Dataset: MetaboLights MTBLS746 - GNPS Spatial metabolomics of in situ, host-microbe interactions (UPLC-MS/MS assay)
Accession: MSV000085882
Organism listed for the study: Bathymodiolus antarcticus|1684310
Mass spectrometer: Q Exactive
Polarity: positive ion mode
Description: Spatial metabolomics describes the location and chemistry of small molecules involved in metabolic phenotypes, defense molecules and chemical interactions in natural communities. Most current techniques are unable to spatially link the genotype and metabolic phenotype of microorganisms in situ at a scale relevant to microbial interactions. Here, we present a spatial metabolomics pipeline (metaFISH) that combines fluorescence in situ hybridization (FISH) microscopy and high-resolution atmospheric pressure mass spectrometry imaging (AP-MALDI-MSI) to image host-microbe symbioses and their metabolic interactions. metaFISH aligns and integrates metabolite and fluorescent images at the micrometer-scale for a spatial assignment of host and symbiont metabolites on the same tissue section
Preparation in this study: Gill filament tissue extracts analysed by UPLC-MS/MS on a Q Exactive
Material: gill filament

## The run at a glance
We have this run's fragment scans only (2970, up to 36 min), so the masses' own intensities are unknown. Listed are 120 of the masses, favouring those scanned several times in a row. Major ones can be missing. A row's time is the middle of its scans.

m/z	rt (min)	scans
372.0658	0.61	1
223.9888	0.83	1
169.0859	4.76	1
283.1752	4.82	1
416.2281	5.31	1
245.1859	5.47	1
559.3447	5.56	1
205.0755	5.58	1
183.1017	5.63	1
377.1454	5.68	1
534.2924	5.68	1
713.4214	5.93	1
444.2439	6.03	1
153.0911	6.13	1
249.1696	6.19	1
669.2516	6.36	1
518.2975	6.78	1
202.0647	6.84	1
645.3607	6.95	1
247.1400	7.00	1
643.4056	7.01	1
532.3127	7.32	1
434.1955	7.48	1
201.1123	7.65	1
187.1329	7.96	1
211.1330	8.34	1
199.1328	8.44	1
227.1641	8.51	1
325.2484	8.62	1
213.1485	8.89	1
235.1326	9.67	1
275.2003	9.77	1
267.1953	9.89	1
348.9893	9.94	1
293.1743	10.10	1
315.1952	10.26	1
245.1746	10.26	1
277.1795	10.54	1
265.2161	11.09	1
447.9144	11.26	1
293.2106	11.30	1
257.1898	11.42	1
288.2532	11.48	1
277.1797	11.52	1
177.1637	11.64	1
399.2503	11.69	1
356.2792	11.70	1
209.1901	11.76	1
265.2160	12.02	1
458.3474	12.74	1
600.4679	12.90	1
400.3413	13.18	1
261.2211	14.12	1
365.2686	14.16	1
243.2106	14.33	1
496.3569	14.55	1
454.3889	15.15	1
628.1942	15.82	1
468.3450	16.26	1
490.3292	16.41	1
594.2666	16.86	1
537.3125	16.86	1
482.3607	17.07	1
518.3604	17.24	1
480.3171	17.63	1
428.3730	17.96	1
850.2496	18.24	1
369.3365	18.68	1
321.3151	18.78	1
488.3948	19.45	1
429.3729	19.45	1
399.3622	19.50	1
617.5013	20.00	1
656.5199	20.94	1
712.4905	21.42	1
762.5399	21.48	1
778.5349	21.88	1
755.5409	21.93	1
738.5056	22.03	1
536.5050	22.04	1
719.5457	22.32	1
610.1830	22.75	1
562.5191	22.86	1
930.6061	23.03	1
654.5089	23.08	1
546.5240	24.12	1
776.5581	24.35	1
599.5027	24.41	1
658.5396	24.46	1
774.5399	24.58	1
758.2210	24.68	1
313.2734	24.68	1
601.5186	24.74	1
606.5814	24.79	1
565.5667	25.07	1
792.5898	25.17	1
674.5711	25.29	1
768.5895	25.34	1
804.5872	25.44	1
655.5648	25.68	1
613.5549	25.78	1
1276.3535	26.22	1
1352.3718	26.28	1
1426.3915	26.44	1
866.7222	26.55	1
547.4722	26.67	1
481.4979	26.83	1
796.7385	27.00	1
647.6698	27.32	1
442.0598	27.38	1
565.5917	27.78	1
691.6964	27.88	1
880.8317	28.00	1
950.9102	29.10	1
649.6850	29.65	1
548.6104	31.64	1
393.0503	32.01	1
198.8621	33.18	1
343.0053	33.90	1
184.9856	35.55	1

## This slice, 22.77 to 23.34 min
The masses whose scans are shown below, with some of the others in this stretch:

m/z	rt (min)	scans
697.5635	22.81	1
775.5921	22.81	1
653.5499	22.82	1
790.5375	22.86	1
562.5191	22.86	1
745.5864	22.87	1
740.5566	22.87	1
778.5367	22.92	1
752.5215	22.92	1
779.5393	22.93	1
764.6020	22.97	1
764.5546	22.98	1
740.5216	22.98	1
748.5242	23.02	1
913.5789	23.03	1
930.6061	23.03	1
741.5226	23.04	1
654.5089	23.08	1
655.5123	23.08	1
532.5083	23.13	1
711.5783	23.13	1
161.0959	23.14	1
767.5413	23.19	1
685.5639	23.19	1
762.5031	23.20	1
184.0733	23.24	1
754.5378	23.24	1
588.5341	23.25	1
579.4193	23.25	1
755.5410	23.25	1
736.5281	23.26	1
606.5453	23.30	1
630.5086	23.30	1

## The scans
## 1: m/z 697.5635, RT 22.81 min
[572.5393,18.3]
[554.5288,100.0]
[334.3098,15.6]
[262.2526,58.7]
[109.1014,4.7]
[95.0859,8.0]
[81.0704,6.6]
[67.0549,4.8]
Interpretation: Tentative composition C40H78N2O5P+. Another ion of the same compound would help confirm this.

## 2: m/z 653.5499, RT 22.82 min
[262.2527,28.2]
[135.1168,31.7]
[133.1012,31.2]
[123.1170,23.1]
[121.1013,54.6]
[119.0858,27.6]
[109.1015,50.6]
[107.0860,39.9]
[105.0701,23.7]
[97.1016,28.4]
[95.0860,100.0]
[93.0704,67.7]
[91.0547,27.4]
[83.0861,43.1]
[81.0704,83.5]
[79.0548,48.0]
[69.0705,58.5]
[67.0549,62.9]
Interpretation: Likely formula C43H74O5 ([M+H-H2O]+, ion C43H73O4+). (p = 0.86).
Peak assignments:
- 67.0549: C5H7+
- 69.0705: C5H9+
- 79.0548: C6H7+
- 81.0704: C6H9+
- 83.0861: C6H11+
- 91.0547: C7H7+
- 93.0704: C7H9+
- 95.0860: C7H11+
- 97.1016: C7H13+
- 105.0701: C8H9+
- 107.0860: C8H11+
- 109.1015: C8H13+
- 119.0858: C9H11+
- 121.1013: C9H13+
- 123.1170: C9H15+
- 133.1012: C10H13+
- 135.1168: C10H15+

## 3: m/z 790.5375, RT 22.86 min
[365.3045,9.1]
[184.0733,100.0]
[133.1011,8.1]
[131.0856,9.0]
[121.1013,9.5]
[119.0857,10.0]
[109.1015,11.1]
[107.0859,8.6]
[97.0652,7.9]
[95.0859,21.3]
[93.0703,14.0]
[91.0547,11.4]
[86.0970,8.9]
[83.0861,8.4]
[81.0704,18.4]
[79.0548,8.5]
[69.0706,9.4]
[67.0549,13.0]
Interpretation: Likely formula C45H76NO8P ([M+H]+, ion C45H77NO8P+). (p = 0.94). Likely class: Glycerophospholipids.
Peak assignments:
- 67.0549: C5H7+
- 69.0706: C5H9+
- 79.0548: C6H7+
- 81.0704: C6H9+
- 83.0861: C6H11+
- 86.0970: C5H12N+
- 91.0547: C7H7+
- 93.0703: C7H9+
- 95.0859: C7H11+
- 97.0652: C6H9O+
- 107.0859: C8H11+
- 109.1015: C8H13+
- 119.0857: C9H11+
- 121.1013: C9H13+
- 131.0856: C10H11+
- 133.1011: C10H13+
- 184.0733: C5H15NO4P+

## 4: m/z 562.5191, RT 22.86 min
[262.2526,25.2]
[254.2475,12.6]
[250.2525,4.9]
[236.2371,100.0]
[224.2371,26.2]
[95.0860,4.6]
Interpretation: A weak lead: Cer 36:2;O3, C36H69NO4, [M+H-H2O]+. (p = 0.61).
Peak assignments:
- 95.0860: C7H11+
- 224.2371: C15H30N+
- 236.2371: C16H30N+

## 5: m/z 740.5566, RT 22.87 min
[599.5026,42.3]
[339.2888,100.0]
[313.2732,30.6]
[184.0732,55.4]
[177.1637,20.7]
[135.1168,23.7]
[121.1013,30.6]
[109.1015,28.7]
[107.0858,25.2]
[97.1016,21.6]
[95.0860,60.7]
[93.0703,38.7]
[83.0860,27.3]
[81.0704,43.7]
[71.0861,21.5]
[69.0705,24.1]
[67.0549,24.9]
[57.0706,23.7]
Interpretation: Tentative composition C42H79NO7P+. This scan alone may not settle the call. (p = 0.81).
Peak assignments:
- 57.0706: C4H9+
- 67.0549: C5H7+
- 69.0705: C5H9+
- 71.0861: C5H11+
- 81.0704: C6H9+
- 83.0860: C6H11+
- 93.0703: C7H9+
- 95.0860: C7H11+
- 97.1016: C7H13+
- 107.0858: C8H11+
- 109.1015: C8H13+
- 121.1013: C9H13+
- 135.1168: C10H15+
- 177.1637: C13H21+
- 184.0732: C5H15NO4P+

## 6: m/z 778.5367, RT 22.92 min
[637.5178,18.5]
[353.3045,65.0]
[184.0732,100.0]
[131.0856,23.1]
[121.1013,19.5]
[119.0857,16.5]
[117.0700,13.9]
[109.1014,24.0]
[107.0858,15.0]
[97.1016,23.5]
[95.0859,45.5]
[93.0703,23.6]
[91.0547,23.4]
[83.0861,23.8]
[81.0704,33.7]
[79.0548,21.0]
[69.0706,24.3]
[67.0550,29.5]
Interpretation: Composition C44H77NO8P+; not identified further. (p = 0.99).
Peak assignments:
- 67.0550: C5H7+
- 69.0706: C5H9+
- 79.0548: C6H7+
- 81.0704: C6H9+
- 83.0861: C6H11+
- 91.0547: C7H7+
- 93.0703: C7H9+
- 95.0859: C7H11+
- 97.1016: C7H13+
- 107.0858: C8H11+
- 109.1014: C8H13+
- 117.0700: C9H9+
- 119.0857: C9H11+
- 121.1013: C9H13+
- 131.0856: C10H11+
- 184.0732: C5H15NO4P+

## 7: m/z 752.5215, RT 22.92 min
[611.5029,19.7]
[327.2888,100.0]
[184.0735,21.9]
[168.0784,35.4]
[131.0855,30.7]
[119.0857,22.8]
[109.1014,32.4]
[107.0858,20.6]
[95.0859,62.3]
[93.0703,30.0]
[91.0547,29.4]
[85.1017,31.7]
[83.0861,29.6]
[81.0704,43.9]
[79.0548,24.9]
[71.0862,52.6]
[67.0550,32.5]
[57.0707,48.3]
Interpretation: Tentative composition C42H75NO8P+. (p = 0.89).
Peak assignments:
- 57.0707: C4H9+
- 67.0550: C5H7+
- 71.0862: C5H11+
- 79.0548: C6H7+
- 81.0704: C6H9+
- 83.0861: C6H11+
- 85.1017: C6H13+
- 91.0547: C7H7+
- 93.0703: C7H9+
- 95.0859: C7H11+
- 107.0858: C8H11+
- 109.1014: C8H13+
- 119.0857: C9H11+
- 131.0855: C10H11+
- 168.0784: C5H15NO3P+
- 184.0735: C5H15NO4P+

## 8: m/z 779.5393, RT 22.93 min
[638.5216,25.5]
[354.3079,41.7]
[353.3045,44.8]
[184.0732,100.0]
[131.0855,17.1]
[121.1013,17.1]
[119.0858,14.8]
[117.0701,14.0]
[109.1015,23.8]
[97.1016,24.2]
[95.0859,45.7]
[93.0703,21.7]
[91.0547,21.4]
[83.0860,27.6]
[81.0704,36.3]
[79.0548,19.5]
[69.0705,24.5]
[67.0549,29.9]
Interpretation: Tentative composition C44H77NO8P+. What was isolated is the M+1 isotope of that ion. (p = 0.80)

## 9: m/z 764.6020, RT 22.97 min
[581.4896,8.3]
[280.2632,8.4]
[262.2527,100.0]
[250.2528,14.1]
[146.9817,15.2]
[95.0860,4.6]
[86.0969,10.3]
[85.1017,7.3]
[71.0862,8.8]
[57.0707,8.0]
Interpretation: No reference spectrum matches. No confident formula. Fragments with one fitting formula: 86.0969 C5H12N+, 85.1017 C6H13+, 71.0862 C5H11+.

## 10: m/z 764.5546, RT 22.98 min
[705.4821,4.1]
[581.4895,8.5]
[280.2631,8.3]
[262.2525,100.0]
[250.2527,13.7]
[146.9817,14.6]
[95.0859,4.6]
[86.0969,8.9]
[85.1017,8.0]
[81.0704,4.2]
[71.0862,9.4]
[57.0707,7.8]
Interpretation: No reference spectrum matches. No confident formula. Fragments with one fitting formula: 86.0969 C5H12N+, 85.1017 C6H13+, 71.0862 C5H11+.

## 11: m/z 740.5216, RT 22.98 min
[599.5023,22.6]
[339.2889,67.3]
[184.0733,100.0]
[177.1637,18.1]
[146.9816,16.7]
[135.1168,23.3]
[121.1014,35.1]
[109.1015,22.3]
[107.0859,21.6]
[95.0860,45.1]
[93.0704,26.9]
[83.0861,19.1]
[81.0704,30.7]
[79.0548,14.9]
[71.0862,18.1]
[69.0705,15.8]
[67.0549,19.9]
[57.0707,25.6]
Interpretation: Tentative composition C41H75NO8P+. (p = 0.78).
Peak assignments:
- 57.0707: C4H9+
- 67.0549: C5H7+
- 69.0705: C5H9+
- 71.0862: C5H11+
- 79.0548: C6H7+
- 81.0704: C6H9+
- 83.0861: C6H11+
- 93.0704: C7H9+
- 95.0860: C7H11+
- 107.0859: C8H11+
- 109.1015: C8H13+
- 121.1014: C9H13+
- 135.1168: C10H15+
- 177.1637: C13H21+
- 184.0733: C5H15NO4P+

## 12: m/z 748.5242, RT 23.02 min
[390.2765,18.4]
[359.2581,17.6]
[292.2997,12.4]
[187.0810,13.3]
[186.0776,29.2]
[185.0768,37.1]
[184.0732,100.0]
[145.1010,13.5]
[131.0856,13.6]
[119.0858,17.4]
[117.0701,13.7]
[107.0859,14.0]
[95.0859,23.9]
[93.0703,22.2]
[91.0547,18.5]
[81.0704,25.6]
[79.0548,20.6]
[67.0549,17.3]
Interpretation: Tentative composition C43H75NO7P+. (p = 0.77).
Peak assignments:
- 67.0549: C5H7+
- 79.0548: C6H7+
- 81.0704: C6H9+
- 91.0547: C7H7+
- 93.0703: C7H9+
- 95.0859: C7H11+
- 107.0859: C8H11+
- 117.0701: C9H9+
- 119.0858: C9H11+
- 131.0856: C10H11+
- 145.1010: C11H13+
- 184.0732: C5H15NO4P+
- 359.2581: C23H35O3+
- 390.2765: C24H38O4+•

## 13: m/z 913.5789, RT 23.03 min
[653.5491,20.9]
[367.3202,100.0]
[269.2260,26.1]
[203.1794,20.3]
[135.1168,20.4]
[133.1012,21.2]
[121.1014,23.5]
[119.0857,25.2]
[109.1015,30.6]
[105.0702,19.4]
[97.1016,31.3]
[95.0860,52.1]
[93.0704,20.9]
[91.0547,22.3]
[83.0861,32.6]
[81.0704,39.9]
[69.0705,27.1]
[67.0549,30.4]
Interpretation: Composition C49H86O13P+; not identified further. Another ion of the same compound would help confirm this. (p = 0.97).
Peak assignments:
- 67.0549: C5H7+
- 69.0705: C5H9+
- 81.0704: C6H9+
- 83.0861: C6H11+
- 91.0547: C7H7+
- 93.0704: C7H9+
- 95.0860: C7H11+
- 97.1016: C7H13+
- 105.0702: C8H9+
- 109.1015: C8H13+
- 119.0857: C9H11+
- 121.1014: C9H13+
- 133.1012: C10H13+
- 135.1168: C10H15+
- 203.1794: C15H23+
- 653.5491: C36H78O7P+

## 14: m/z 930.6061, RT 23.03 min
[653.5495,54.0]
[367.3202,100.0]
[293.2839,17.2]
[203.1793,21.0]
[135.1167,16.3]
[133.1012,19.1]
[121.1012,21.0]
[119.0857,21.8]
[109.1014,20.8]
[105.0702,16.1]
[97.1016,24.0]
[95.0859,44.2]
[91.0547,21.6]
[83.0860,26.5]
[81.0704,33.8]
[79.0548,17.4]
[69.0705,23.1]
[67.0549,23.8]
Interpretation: Lipid: PI 40:5 (C49H85O13P, [M+NH4]+).
Peak assignments:
- 67.0549: C5H7+
- 69.0705: C5H9+
- 79.0548: C6H7+
- 81.0704: C6H9+
- 83.0860: C6H11+
- 91.0547: C7H7+
- 95.0859: C7H11+
- 97.1016: C7H13+
- 105.0702: C8H9+
- 109.1014: C8H13+
- 119.0857: C9H11+
- 121.1012: C9H13+
- 133.1012: C10H13+
- 135.1167: C10H15+
- 203.1793: C15H23+
- 293.2839: C20H37O+
- 653.5495: C36H78O7P+

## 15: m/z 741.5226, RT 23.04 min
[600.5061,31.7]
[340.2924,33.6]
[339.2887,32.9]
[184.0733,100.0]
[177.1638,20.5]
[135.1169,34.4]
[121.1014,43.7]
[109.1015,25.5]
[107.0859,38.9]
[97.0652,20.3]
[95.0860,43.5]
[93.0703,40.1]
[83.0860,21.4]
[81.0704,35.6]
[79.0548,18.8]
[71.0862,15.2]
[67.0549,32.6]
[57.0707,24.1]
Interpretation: Tentative composition C41H75NO8P+. What was isolated is the M+1 isotope of that ion. (p = 0.78)

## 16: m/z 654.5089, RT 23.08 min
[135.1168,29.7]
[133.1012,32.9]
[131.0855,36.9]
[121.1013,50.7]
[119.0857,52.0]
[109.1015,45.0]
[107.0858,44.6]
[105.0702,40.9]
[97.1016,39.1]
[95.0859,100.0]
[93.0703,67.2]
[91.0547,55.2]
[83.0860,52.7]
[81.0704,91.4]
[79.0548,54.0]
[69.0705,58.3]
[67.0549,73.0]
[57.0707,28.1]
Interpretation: Tentative composition C41H68NO5+.
Peak assignments:
- 57.0707: C4H9+
- 67.0549: C5H7+
- 69.0705: C5H9+
- 79.0548: C6H7+
- 81.0704: C6H9+
- 83.0860: C6H11+
- 91.0547: C7H7+
- 93.0703: C7H9+
- 95.0859: C7H11+
- 97.1016: C7H13+
- 105.0702: C8H9+
- 107.0858: C8H11+
- 109.1015: C8H13+
- 119.0857: C9H11+
- 121.1013: C9H13+
- 131.0855: C10H11+
- 133.1012: C10H13+
- 135.1168: C10H15+

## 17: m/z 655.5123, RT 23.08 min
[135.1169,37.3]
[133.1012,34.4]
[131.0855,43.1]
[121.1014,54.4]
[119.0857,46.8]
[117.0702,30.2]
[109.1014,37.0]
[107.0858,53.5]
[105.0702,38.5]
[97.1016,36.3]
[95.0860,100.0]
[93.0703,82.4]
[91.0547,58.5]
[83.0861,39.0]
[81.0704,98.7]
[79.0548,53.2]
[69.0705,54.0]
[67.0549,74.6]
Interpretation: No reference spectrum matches. Tentative formulas, best first: C38H71O8+, score 0.27. Fragments with one fitting formula: 135.1169 C10H15+, 133.1012 C10H13+, 131.0855 C10H11+, 121.1014 C9H13+, 119.0857 C9H11+, 117.0702 C9H9+, 109.1014 C8H13+, 107.0858 C8H11+, 105.0702 C8H9+, 97.1016 C7H13+, 95.0860 C7H11+, 93.0703 C7H9+, 91.0547 C7H7+, 83.0861 C6H11+, 81.0704 C6H9+, 79.0548 C6H7+, 69.0705 C5H9+, 67.0549 C5H7+.

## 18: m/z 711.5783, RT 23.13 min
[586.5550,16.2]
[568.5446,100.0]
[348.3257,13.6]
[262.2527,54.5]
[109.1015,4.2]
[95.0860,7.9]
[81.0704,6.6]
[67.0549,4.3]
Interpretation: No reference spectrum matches. No confident formula. Fragments with one fitting formula: 95.0860 C7H11+, 81.0704 C6H9+.

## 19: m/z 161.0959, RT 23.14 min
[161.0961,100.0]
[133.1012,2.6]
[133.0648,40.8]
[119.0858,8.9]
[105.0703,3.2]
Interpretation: Composition C11H13O+; not identified further. (p = 1.00).
Peak assignments:
- 105.0703: C8H9+ loss of C3H4O
- 119.0858: C9H11+ loss of C2H2O
- 133.0648: C9H9O+ loss of C2H4
- 133.1012: C10H13+ loss of CO
- 161.0961: C11H13O+ precursor

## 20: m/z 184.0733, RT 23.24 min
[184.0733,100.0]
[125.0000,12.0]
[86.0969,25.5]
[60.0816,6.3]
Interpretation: Composition C5H15NO4P+; not identified further. Possibly formed in the source. (p = 1.00).
Peak assignments:
- 60.0816: C3H10N+
- 86.0969: C5H12N+ loss of H3PO4
- 125.0000: C2H6O4P+ loss of C3H9N
- 184.0733: C5H15NO4P+ precursor

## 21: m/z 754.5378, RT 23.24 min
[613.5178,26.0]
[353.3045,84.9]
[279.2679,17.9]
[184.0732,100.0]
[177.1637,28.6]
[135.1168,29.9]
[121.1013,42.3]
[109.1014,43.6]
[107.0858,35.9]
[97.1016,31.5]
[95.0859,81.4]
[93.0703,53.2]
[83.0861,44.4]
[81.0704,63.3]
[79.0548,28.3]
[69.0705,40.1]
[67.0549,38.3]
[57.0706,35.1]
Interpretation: Composition C42H77NO8P+; not identified further. (p = 0.98). Likely class: Glycerophospholipids.
Peak assignments:
- 57.0706: C4H9+
- 67.0549: C5H7+
- 69.0705: C5H9+
- 79.0548: C6H7+
- 81.0704: C6H9+
- 83.0861: C6H11+
- 93.0703: C7H9+
- 95.0859: C7H11+
- 97.1016: C7H13+
- 107.0858: C8H11+
- 109.1014: C8H13+
- 121.1013: C9H13+
- 135.1168: C10H15+
- 177.1637: C13H21+
- 184.0732: C5H15NO4P+

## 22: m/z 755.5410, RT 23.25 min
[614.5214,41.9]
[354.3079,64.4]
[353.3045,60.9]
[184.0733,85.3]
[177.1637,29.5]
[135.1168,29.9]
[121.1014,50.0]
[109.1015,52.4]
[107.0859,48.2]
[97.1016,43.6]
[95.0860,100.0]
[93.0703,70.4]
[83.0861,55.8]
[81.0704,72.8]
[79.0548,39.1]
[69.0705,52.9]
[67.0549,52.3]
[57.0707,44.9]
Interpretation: Composition C42H77NO8P+; not identified further. (p = 0.96) Likely class: Glycerophospholipids. What was isolated is the M+1 isotope of that ion.

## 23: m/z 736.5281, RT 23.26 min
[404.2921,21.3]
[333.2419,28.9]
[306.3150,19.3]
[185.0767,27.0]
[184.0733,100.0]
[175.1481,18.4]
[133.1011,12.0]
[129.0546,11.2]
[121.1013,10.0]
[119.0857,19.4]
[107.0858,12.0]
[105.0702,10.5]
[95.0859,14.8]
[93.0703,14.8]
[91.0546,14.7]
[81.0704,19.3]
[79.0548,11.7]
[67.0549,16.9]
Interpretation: ether phosphatidylcholine; PC O-34:6; C42H74NO7P; [M+H]+.
Peak assignments:
- 67.0549: C5H7+
- 79.0548: C6H7+
- 81.0704: C6H9+
- 91.0546: C7H7+
- 93.0703: C7H9+
- 95.0859: C7H11+
- 105.0702: C8H9+
- 107.0858: C8H11+
- 119.0857: C9H11+
- 121.1013: C9H13+
- 129.0546: C6H9O3+
- 133.1011: C10H13+
- 175.1481: C13H19+
- 184.0733: C5H15NO4P+
- 404.2921: C25H40O4+•

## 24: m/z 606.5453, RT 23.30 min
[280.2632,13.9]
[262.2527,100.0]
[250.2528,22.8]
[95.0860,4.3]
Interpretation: Likely formula C38H71NO4 ([M+H]+, ion C38H72NO4+). (p = 0.92).
Peak assignments:
- 95.0860: C7H11+
- 250.2528: C17H32N+
- 262.2527: C18H32N+

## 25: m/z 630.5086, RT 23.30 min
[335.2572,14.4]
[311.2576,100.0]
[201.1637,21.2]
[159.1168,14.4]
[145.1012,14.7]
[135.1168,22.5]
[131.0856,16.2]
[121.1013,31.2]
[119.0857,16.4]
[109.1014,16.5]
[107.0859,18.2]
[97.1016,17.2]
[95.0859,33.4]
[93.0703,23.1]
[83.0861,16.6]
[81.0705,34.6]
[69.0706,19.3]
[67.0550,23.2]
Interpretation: Composition C39H68NO5+; not identified further. (p = 1.00).
Peak assignments:
- 67.0550: C5H7+
- 69.0706: C5H9+
- 81.0705: C6H9+
- 83.0861: C6H11+
- 93.0703: C7H9+
- 95.0859: C7H11+
- 97.1016: C7H13+
- 107.0859: C8H11+
- 109.1014: C8H13+
- 119.0857: C9H11+
- 121.1013: C9H13+
- 131.0856: C10H11+
- 135.1168: C10H15+
- 145.1012: C11H13+
- 159.1168: C12H15+
- 201.1637: C15H21+

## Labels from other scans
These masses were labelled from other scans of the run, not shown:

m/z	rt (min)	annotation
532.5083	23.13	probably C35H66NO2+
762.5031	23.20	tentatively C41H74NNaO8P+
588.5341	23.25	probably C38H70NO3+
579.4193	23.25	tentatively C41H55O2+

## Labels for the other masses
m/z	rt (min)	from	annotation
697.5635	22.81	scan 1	tentatively C40H78N2O5P+
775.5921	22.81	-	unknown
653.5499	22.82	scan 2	probably C43H74O5 [M+H-H2O]+
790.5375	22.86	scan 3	probably C45H76NO8P [M+H]+
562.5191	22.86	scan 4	tentatively Cer 36:2;O3, C36H69NO4 [M+H-H2O]+
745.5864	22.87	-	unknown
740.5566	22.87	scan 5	tentatively C42H79NO7P+
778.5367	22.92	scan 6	C44H77NO8P+
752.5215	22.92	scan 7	tentatively C42H75NO8P+
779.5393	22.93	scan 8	perhaps an isotope peak of C44H77NO8P+
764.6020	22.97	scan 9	unknown
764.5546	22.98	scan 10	unknown
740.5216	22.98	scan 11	tentatively C41H75NO8P+
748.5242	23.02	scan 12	tentatively C43H75NO7P+
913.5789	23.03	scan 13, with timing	probably [M+H]+ of the molecule that gives 930.6061 (PI 40:5)
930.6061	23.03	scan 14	PI 40:5, C49H85O13P [M+NH4]+
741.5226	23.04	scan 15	perhaps an isotope peak of C41H75NO8P+
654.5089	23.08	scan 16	tentatively C41H68NO5+
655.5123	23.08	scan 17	unknown
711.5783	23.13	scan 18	unknown
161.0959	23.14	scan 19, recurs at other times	C11H13O+ (perhaps background, or a peak's tail)
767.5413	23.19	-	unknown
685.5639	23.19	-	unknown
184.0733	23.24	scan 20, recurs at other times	C5H15NO4P+ (perhaps background, or a peak's tail)
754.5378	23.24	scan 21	C42H77NO8P+
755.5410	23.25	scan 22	perhaps an isotope peak of C42H77NO8P+
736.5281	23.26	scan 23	PC O-34:6, C42H74NO7P [M+H]+
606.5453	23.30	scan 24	probably C38H71NO4 [M+H]+
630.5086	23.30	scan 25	C39H68NO5+

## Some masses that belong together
- At 23.03 min, 2 masses probably come from one molecule, PI 40:5 (C49H85O13P): 930.6061 [M+NH4]+ and 913.5789 [M+H]+.